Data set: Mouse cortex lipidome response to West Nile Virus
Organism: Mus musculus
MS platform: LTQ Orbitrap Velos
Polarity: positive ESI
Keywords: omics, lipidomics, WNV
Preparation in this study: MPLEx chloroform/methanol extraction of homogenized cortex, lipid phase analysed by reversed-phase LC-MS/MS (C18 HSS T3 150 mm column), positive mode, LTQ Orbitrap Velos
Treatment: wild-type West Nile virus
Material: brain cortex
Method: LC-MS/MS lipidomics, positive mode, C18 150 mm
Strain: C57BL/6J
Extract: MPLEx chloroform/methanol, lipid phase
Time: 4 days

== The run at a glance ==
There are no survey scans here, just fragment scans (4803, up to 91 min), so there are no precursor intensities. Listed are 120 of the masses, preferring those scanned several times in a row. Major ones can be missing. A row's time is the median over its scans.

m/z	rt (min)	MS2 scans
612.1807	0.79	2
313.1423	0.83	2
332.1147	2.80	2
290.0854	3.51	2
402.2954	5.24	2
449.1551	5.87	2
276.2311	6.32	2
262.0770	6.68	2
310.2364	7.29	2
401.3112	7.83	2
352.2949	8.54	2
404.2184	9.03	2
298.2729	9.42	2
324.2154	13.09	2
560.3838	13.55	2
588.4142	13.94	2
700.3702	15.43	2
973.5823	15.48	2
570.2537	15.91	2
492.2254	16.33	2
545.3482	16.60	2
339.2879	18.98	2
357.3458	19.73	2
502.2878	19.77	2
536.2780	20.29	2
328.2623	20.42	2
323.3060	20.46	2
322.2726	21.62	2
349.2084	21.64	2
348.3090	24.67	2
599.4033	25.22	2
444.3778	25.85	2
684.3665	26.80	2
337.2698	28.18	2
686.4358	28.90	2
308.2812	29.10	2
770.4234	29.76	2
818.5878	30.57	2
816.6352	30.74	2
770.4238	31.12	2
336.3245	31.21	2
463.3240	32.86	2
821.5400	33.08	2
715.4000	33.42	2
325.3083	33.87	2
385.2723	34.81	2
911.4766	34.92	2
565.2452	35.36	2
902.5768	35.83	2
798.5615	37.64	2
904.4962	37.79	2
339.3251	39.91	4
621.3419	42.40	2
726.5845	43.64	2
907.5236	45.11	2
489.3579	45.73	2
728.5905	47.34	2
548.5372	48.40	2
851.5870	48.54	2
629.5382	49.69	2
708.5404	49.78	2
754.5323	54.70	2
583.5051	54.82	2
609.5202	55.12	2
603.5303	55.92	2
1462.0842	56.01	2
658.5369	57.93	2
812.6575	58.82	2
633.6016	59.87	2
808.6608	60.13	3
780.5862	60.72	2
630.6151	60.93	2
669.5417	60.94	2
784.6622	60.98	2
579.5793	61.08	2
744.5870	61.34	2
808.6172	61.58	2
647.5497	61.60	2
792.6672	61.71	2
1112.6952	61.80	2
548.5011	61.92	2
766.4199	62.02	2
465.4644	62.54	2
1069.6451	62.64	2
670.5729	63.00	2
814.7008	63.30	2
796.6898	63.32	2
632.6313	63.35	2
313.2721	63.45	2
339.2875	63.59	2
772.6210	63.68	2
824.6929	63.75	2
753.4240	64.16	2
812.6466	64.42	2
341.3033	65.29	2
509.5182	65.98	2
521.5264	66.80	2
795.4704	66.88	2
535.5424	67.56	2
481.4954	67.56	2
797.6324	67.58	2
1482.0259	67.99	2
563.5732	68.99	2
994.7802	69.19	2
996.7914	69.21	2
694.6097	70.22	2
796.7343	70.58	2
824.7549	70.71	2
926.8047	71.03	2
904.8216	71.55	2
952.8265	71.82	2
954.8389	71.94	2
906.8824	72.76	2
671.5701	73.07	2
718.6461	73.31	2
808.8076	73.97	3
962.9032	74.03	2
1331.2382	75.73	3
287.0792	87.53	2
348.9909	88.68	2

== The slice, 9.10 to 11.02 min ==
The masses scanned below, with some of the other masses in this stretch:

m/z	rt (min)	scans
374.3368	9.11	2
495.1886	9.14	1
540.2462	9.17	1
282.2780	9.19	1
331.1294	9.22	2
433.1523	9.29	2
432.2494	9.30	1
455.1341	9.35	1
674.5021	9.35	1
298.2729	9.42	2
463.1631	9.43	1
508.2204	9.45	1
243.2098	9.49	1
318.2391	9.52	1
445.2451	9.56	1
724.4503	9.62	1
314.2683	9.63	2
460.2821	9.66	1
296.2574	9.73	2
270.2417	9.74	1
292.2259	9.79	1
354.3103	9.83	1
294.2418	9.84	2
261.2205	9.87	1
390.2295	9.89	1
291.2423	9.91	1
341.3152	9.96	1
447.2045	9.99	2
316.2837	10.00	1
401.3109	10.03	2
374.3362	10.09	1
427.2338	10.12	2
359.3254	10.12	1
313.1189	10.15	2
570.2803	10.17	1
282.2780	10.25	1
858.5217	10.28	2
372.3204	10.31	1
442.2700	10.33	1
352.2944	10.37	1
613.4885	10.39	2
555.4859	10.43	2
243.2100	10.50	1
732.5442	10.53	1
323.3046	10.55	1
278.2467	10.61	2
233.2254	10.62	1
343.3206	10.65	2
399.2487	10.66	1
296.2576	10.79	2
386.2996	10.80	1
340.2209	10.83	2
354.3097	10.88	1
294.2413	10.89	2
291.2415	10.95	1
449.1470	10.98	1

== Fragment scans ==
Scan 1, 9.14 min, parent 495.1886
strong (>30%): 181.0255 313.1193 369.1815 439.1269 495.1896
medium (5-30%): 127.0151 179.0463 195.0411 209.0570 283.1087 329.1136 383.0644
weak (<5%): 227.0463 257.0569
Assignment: Formula candidates: C21H37O9P2+ 0.78. The first would be C21H36O9P2 as [M+H]+. Under C21H37O9P2+: assigned product ions: 439.1269 C17H29O9P2+, 383.0644 C13H21O9P2+, 369.1815 C19H30O5P+, 329.1136 C15H22O6P+, 313.1193 C15H22O5P+, 283.1087 C14H20O4P+, 227.0463 C10H12O4P+, 209.0570 C7H14O5P+, 195.0411 C6H12O5P+, 181.0255 C5H10O5P+, 179.0463 C6H12O4P+, 127.0151 C2H8O4P+. Neutral losses: C4H8 to 439.1269.

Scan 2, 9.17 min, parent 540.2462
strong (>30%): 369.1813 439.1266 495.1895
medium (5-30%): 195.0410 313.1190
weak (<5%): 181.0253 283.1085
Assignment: Formula candidates: C23H44NO9P2+ 0.39; C28H40NNaO6P+ 0.11. Neutral losses: C2H7N to 495.1895.

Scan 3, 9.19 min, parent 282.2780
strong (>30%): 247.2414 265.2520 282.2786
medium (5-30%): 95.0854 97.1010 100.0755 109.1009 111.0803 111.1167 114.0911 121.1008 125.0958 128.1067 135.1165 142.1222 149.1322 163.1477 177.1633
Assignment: A weak lead: FA 18:1 amide, C18H35NO, [M+H]+.
Peak formulas, by exact mass: 95.0854 = C7H11+ (C11H25NO lost); 97.1010 = C7H13+ (C11H23NO lost); 100.0755 = C5H10NO+ (C13H26 lost); 109.1009 = C8H13+ (C10H23NO lost); 111.0803 = C7H11O+ (C11H25N lost); 111.1167 = C8H15+ (C10H21NO lost); 114.0911 = C6H12NO+ (C12H24 lost); 121.1008 = C9H13+; 125.0958 = C8H13O+ (C10H23N lost); 128.1067 = C7H14NO+ (C11H22 lost); 135.1165 = C10H15+; 142.1222 = C8H16NO+ (C10H20 lost); 149.1322 = C11H17+; 247.2414 = C18H31+ (H2O + NH3 lost); 265.2520 = C18H33O+ (NH3 lost); 282.2786 = C18H36NO+ precursor

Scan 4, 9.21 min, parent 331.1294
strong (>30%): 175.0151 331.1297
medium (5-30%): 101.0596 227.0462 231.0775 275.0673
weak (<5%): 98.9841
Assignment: Tentative composition C15H24O6P+.
Peak formulas, by exact mass: 101.0596 = C5H9O2+; 175.0151 = C6H8O4P+ (C9H16O2 lost); 227.0462 = C10H12O4P+ (C5H12O2 lost); 231.0775 = C10H16O4P+ (C5H8O2 lost); 275.0673 = C11H16O6P+ (C4H8 lost); 331.1297 = C15H24O6P+ precursor
Structure candidates for C15H23O6P [M+H]+, most likely first: CCCCOP(=O)(OCC1(CO)COC1)Oc1ccccc1 (in silico): 0.15; not listed: 0.85

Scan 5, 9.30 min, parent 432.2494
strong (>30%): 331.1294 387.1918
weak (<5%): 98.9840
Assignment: Formula candidates: C21H39NO6P+ 0.34. Neutral losses: C2H7N to 387.1918.

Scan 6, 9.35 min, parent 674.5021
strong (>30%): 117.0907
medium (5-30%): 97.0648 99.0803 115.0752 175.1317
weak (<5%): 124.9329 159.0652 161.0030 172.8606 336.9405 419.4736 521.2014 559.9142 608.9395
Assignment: [M+NH4]+ of C33H68O12; best candidate, uncertain: PPG (11), CC(O)COC(C)COC(C)COC(C)COC(C)COC(C)COC(C)COC(C)COC(C)COC(C)COC(C)CO. Likely class: Organooxygen compounds.
Peak formulas, by exact mass: 97.0648 = C6H9O+; 99.0803 = C6H11O+; 115.0752 = C6H11O2+; 117.0907 = C6H13O2+; 175.1317 = C9H19O3+
Structure candidates for C33H68O12 [M+NH4]+, most likely first: PPG (11), CC(O)COC(C)COC(C)COC(C)COC(C)COC(C)COC(C)COC(C)COC(C)COC(C)COC(C)CO: 0.68; not listed: 0.32

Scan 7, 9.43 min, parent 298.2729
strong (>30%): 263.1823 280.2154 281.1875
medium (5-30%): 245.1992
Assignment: Tentative composition C18H36NO2+. Much of the strong signal is not assigned to this ion.

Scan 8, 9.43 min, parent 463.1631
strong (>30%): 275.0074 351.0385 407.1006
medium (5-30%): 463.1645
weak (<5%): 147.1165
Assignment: Formula candidates: C20H33O8P2+ 0.17. Neutral losses: C4H8 to 407.1006.

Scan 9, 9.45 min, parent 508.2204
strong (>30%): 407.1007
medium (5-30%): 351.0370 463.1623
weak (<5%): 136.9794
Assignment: Formula candidates: C22H40NO8P2+ 0.16. Neutral losses: C2H7N to 463.1623.

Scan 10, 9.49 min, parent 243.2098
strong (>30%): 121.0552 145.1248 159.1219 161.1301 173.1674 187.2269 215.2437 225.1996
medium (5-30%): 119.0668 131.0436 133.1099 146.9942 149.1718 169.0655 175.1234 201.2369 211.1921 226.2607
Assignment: Ion formula C18H27+; adduct and structure open. A better scan would help confirm this. Much of the strong signal is not assigned to this ion.

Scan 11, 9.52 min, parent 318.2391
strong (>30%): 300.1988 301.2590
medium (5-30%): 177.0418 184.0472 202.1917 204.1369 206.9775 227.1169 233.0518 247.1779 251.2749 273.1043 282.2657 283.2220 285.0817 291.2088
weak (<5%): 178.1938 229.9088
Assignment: Ion formula C18H33NNaO2+; adduct and structure open. This ion alone may not settle the call.

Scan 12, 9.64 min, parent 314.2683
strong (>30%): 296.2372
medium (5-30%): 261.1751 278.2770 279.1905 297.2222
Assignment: Tentative composition C18H36NO3+. A better scan would help confirm this.

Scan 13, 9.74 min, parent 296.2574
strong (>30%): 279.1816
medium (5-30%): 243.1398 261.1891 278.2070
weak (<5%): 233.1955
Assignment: Tentative composition C18H34NO2+. This ion alone may not settle the call. Much of the strong signal is not assigned to this ion.

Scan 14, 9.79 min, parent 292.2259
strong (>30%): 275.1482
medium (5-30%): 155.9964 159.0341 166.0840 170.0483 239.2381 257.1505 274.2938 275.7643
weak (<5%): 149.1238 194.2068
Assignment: Ion formula C18H30NO2+; adduct and structure open. A better scan would help confirm this. Much of the strong signal is not assigned to this ion.

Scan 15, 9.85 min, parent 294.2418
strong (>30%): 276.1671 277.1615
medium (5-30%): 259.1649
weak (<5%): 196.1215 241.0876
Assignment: Ion formula C18H32NO2+; adduct and structure open. A better scan would help confirm this. Much of the strong signal is not assigned to this ion.

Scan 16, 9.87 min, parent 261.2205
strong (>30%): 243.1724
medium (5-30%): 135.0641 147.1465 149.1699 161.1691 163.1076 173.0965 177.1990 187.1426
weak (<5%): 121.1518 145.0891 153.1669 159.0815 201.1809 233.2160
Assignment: Ion formula C18H29O+; adduct and structure open. A better scan would help confirm this. Much of the strong signal is not assigned to this ion.

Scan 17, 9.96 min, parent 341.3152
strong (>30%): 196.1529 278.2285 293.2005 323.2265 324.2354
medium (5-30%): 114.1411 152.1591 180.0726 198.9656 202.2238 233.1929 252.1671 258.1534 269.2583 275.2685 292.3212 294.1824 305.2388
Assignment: Tentative composition C20H41N2O2+. A better scan would help confirm this.

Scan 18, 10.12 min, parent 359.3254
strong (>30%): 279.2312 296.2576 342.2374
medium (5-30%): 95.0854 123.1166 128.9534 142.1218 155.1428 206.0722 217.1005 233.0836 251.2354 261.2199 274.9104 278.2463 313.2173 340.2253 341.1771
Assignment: By mass alone: 155.1428 C10H19O+, 123.1166 C9H15+, 95.0854 C7H11+.

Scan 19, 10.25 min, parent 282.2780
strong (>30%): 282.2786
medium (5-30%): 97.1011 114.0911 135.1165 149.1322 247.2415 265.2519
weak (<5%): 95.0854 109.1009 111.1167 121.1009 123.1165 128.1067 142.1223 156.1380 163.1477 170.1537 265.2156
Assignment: A weak lead: FA 18:1 amide, C18H35NO, [M+H]+.
Peak formulas, by exact mass: 95.0854 = C7H11+ (C11H25NO lost); 97.1011 = C7H13+ (C11H23NO lost); 109.1009 = C8H13+ (C10H23NO lost); 111.1167 = C8H15+ (C10H21NO lost); 114.0911 = C6H12NO+ (C12H24 lost); 121.1009 = C9H13+; 123.1165 = C9H15+ (C9H21NO lost); 128.1067 = C7H14NO+ (C11H22 lost); 135.1165 = C10H15+; 142.1223 = C8H16NO+ (C10H20 lost); 149.1322 = C11H17+; 156.1380 = C9H18NO+ (C9H18 lost); 170.1537 = C10H20NO+ (C8H16 lost); 247.2415 = C18H31+ (H2O + NH3 lost); 265.2519 = C18H33O+ (NH3 lost); 282.2786 = C18H36NO+ precursor

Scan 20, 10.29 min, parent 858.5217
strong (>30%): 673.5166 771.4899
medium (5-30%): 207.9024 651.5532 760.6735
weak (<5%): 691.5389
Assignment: A weak lead: PS 40:6, C46H78NO10P, [M+Na]+. This ion alone may not settle the call.
Peak formulas, by exact mass: 771.4899 = C43H73NaO8P+ (C3H5NO2 lost)

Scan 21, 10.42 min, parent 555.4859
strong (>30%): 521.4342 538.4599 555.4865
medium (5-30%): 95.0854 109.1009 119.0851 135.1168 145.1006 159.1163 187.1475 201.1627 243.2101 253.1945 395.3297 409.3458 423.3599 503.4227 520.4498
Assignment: Tentative composition C36H63N2O2+. This ion alone may not settle the call.
Peak formulas, by exact mass: 95.0854 = C7H11+; 109.1009 = C8H13+; 119.0851 = C9H11+; 135.1168 = C10H15+; 145.1006 = C11H13+; 159.1163 = C12H15+; 187.1475 = C14H19+; 201.1627 = C15H21+; 243.2101 = C18H27+; 253.1945 = C19H25+; 395.3297 = C28H43O+ (C8H20N2O lost); 409.3458 = C29H45O+ (C7H18N2O lost); 423.3599 = C30H47O+ (C6H16N2O lost); 520.4498 = C36H58NO+ (H2O + NH3 lost); 538.4599 = C36H60NO2+ (NH3 lost); 555.4865 = C36H63N2O2+ precursor

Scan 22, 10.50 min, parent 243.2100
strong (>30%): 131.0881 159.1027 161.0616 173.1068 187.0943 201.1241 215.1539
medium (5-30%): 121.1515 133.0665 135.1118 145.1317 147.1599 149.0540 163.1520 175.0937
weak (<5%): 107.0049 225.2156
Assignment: Not annotated.

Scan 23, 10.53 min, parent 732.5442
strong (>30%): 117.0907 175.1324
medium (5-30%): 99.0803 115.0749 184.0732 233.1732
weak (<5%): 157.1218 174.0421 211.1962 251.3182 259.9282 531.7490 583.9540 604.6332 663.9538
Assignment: Likely PPG (12), CC(O)COC(C)COC(C)COC(C)COC(C)COC(C)COC(C)COC(C)COC(C)COC(C)COC(C)COC(C)CO (C36H74O13, [M+NH4]+). Likely class: Organooxygen compounds.
Peak formulas, by exact mass: 99.0803 = C6H11O+; 115.0749 = C6H11O2+; 117.0907 = C6H13O2+; 157.1218 = C9H17O2+; 175.1324 = C9H19O3+; 233.1732 = C12H25O4+
Structure candidates for C36H74O13 [M+NH4]+, most likely first: PPG (12), CC(O)COC(C)COC(C)COC(C)COC(C)COC(C)COC(C)COC(C)COC(C)COC(C)COC(C)COC(C)CO: 0.85; not listed: 0.15

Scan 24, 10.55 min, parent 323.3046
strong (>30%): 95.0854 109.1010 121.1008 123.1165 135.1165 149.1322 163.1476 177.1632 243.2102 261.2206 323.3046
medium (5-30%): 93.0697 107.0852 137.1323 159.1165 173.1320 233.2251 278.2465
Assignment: Tentative composition C20H39N2O+. This ion alone may not settle the call.
Peak formulas, by exact mass: 93.0697 = C7H9+; 95.0854 = C7H11+; 107.0852 = C8H11+; 109.1010 = C8H13+; 121.1008 = C9H13+; 123.1165 = C9H15+; 135.1165 = C10H15+ (C10H24N2O lost); 137.1323 = C10H17+ (C10H22N2O lost); 149.1322 = C11H17+ (C9H22N2O lost); 159.1165 = C12H15+; 163.1476 = C12H19+ (C8H20N2O lost); 173.1320 = C13H17+; 177.1632 = C13H21+ (C7H18N2O lost); 233.2251 = C17H29+ (C3H10N2O lost); 278.2465 = C18H32NO+ (C2H7N lost); 323.3046 = C20H39N2O+ precursor

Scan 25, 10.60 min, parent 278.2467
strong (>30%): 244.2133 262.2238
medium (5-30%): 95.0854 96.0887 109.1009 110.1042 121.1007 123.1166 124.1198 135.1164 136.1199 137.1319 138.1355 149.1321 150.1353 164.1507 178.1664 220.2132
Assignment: Ion formula C18H32NO+; adduct and structure open. A better scan would help confirm this. Much of the strong signal is not assigned to this ion.

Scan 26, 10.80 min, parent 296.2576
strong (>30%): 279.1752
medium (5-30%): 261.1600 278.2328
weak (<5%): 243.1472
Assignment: Tentative composition C18H34NO2+. Much of the strong signal is not assigned to this ion.

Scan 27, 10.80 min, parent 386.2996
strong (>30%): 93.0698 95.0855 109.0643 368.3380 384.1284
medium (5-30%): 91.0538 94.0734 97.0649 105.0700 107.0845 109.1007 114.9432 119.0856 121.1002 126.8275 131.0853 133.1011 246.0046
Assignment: By mass alone: 133.1011 C10H13+, 131.0853 C10H11+, 121.1002 C9H13+, 119.0856 C9H11+, 109.1007 C8H13+, 107.0845 C8H11+, 105.0700 C8H9+, 97.0649 C6H9O+, 95.0855 C7H11+, 93.0698 C7H9+, 91.0538 C7H7+. Often a marker: 91.0538 (benzyl or tropylium); isomers are possible.

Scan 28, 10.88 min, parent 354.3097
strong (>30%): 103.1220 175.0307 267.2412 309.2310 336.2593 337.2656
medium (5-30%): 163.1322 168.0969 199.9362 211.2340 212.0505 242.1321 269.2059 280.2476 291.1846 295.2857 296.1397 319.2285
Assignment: Tentative composition C20H40N3O2+. A better scan would help confirm this. Much of the strong signal is not assigned to this ion.

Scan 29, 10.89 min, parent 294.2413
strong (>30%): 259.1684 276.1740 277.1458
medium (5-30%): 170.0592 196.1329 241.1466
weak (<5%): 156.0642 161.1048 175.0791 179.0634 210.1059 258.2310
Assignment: Ion formula C18H32NO2+; adduct and structure open. A better scan would help confirm this. Much of the strong signal is not assigned to this ion.

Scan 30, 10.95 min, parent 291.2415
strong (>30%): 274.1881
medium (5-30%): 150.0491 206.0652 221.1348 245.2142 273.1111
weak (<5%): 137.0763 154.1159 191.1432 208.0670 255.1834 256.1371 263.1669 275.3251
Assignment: Ion formula C18H31N2O+; adduct and structure open. A better scan would help confirm this. Much of the strong signal is not assigned to this ion.

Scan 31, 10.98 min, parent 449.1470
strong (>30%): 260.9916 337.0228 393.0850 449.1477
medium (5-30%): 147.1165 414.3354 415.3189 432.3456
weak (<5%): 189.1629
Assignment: Formula candidates: C19H31O8P2+ 0.40; C20H25N4O6S+ 0.30. Neutral losses: C4H8 to 393.0850. By mass alone: 147.1165 C11H15+.

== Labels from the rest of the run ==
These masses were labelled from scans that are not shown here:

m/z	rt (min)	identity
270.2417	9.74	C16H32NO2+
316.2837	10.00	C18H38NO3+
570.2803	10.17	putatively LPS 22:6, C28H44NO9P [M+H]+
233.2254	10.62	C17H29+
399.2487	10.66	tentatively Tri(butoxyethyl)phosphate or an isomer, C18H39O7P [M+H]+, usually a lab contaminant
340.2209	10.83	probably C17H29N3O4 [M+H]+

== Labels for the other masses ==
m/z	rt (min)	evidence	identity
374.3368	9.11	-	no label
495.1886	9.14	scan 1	no label
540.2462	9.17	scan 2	no label
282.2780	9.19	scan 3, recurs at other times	tentatively FA 18:1 amide, C18H35NO [M+H]+, usually a lab contaminant (perhaps background, or a peak's tail)
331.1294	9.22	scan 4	tentatively C15H24O6P+
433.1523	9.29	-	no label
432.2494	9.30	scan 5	no label
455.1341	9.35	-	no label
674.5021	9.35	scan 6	tentatively PPG (11), C33H68O12 [M+NH4]+, usually a lab contaminant
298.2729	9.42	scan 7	tentatively C18H36NO2+ (the spectrum may be mixed)
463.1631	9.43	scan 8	no label
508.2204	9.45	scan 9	no label
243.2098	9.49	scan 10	probably C18H27+ (the spectrum may be mixed)
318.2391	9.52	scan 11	probably C18H33NNaO2+
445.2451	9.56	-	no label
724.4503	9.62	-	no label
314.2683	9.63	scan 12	tentatively C18H36NO3+
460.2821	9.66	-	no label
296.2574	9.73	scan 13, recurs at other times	tentatively C18H34NO2+ (the spectrum may be mixed) (perhaps background, or a peak's tail)
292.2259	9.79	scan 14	probably C18H30NO2+ (the spectrum may be mixed)
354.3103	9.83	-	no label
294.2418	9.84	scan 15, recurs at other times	probably C18H32NO2+ (the spectrum may be mixed) (perhaps background, or a peak's tail)
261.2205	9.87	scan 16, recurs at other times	probably C18H29O+ (the spectrum may be mixed) (perhaps background, or a peak's tail)
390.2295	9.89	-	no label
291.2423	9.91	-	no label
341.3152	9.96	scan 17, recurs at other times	tentatively C20H41N2O2+ (perhaps background, or a peak's tail)
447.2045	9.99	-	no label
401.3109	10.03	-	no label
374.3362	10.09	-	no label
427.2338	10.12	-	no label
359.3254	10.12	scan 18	no label
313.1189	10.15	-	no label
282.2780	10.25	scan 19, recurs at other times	tentatively FA 18:1 amide, C18H35NO [M+H]+, usually a lab contaminant (perhaps background, or a peak's tail)
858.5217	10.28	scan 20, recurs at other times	tentatively PS 40:6, C46H78NO10P [M+Na]+ (perhaps background, or a peak's tail)
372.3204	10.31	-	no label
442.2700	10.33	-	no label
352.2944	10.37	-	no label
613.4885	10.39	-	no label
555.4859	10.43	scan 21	tentatively C36H63N2O2+
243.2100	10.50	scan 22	no label
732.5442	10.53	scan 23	likely PPG (12), C36H74O13 [M+NH4]+, usually a lab contaminant
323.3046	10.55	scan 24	tentatively C20H39N2O+
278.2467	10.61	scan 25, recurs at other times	probably C18H32NO+ (the spectrum may be mixed) (perhaps background, or a peak's tail)
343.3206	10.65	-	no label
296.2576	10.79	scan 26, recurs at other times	tentatively C18H34NO2+ (the spectrum may be mixed) (perhaps background, or a peak's tail)
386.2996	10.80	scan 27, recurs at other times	no label (perhaps background, or a peak's tail)
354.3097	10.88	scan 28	tentatively C20H40N3O2+ (the spectrum may be mixed)
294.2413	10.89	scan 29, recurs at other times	probably C18H32NO2+ (the spectrum may be mixed) (perhaps background, or a peak's tail)
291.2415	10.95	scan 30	probably C18H31N2O+ (the spectrum may be mixed)
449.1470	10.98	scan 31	no label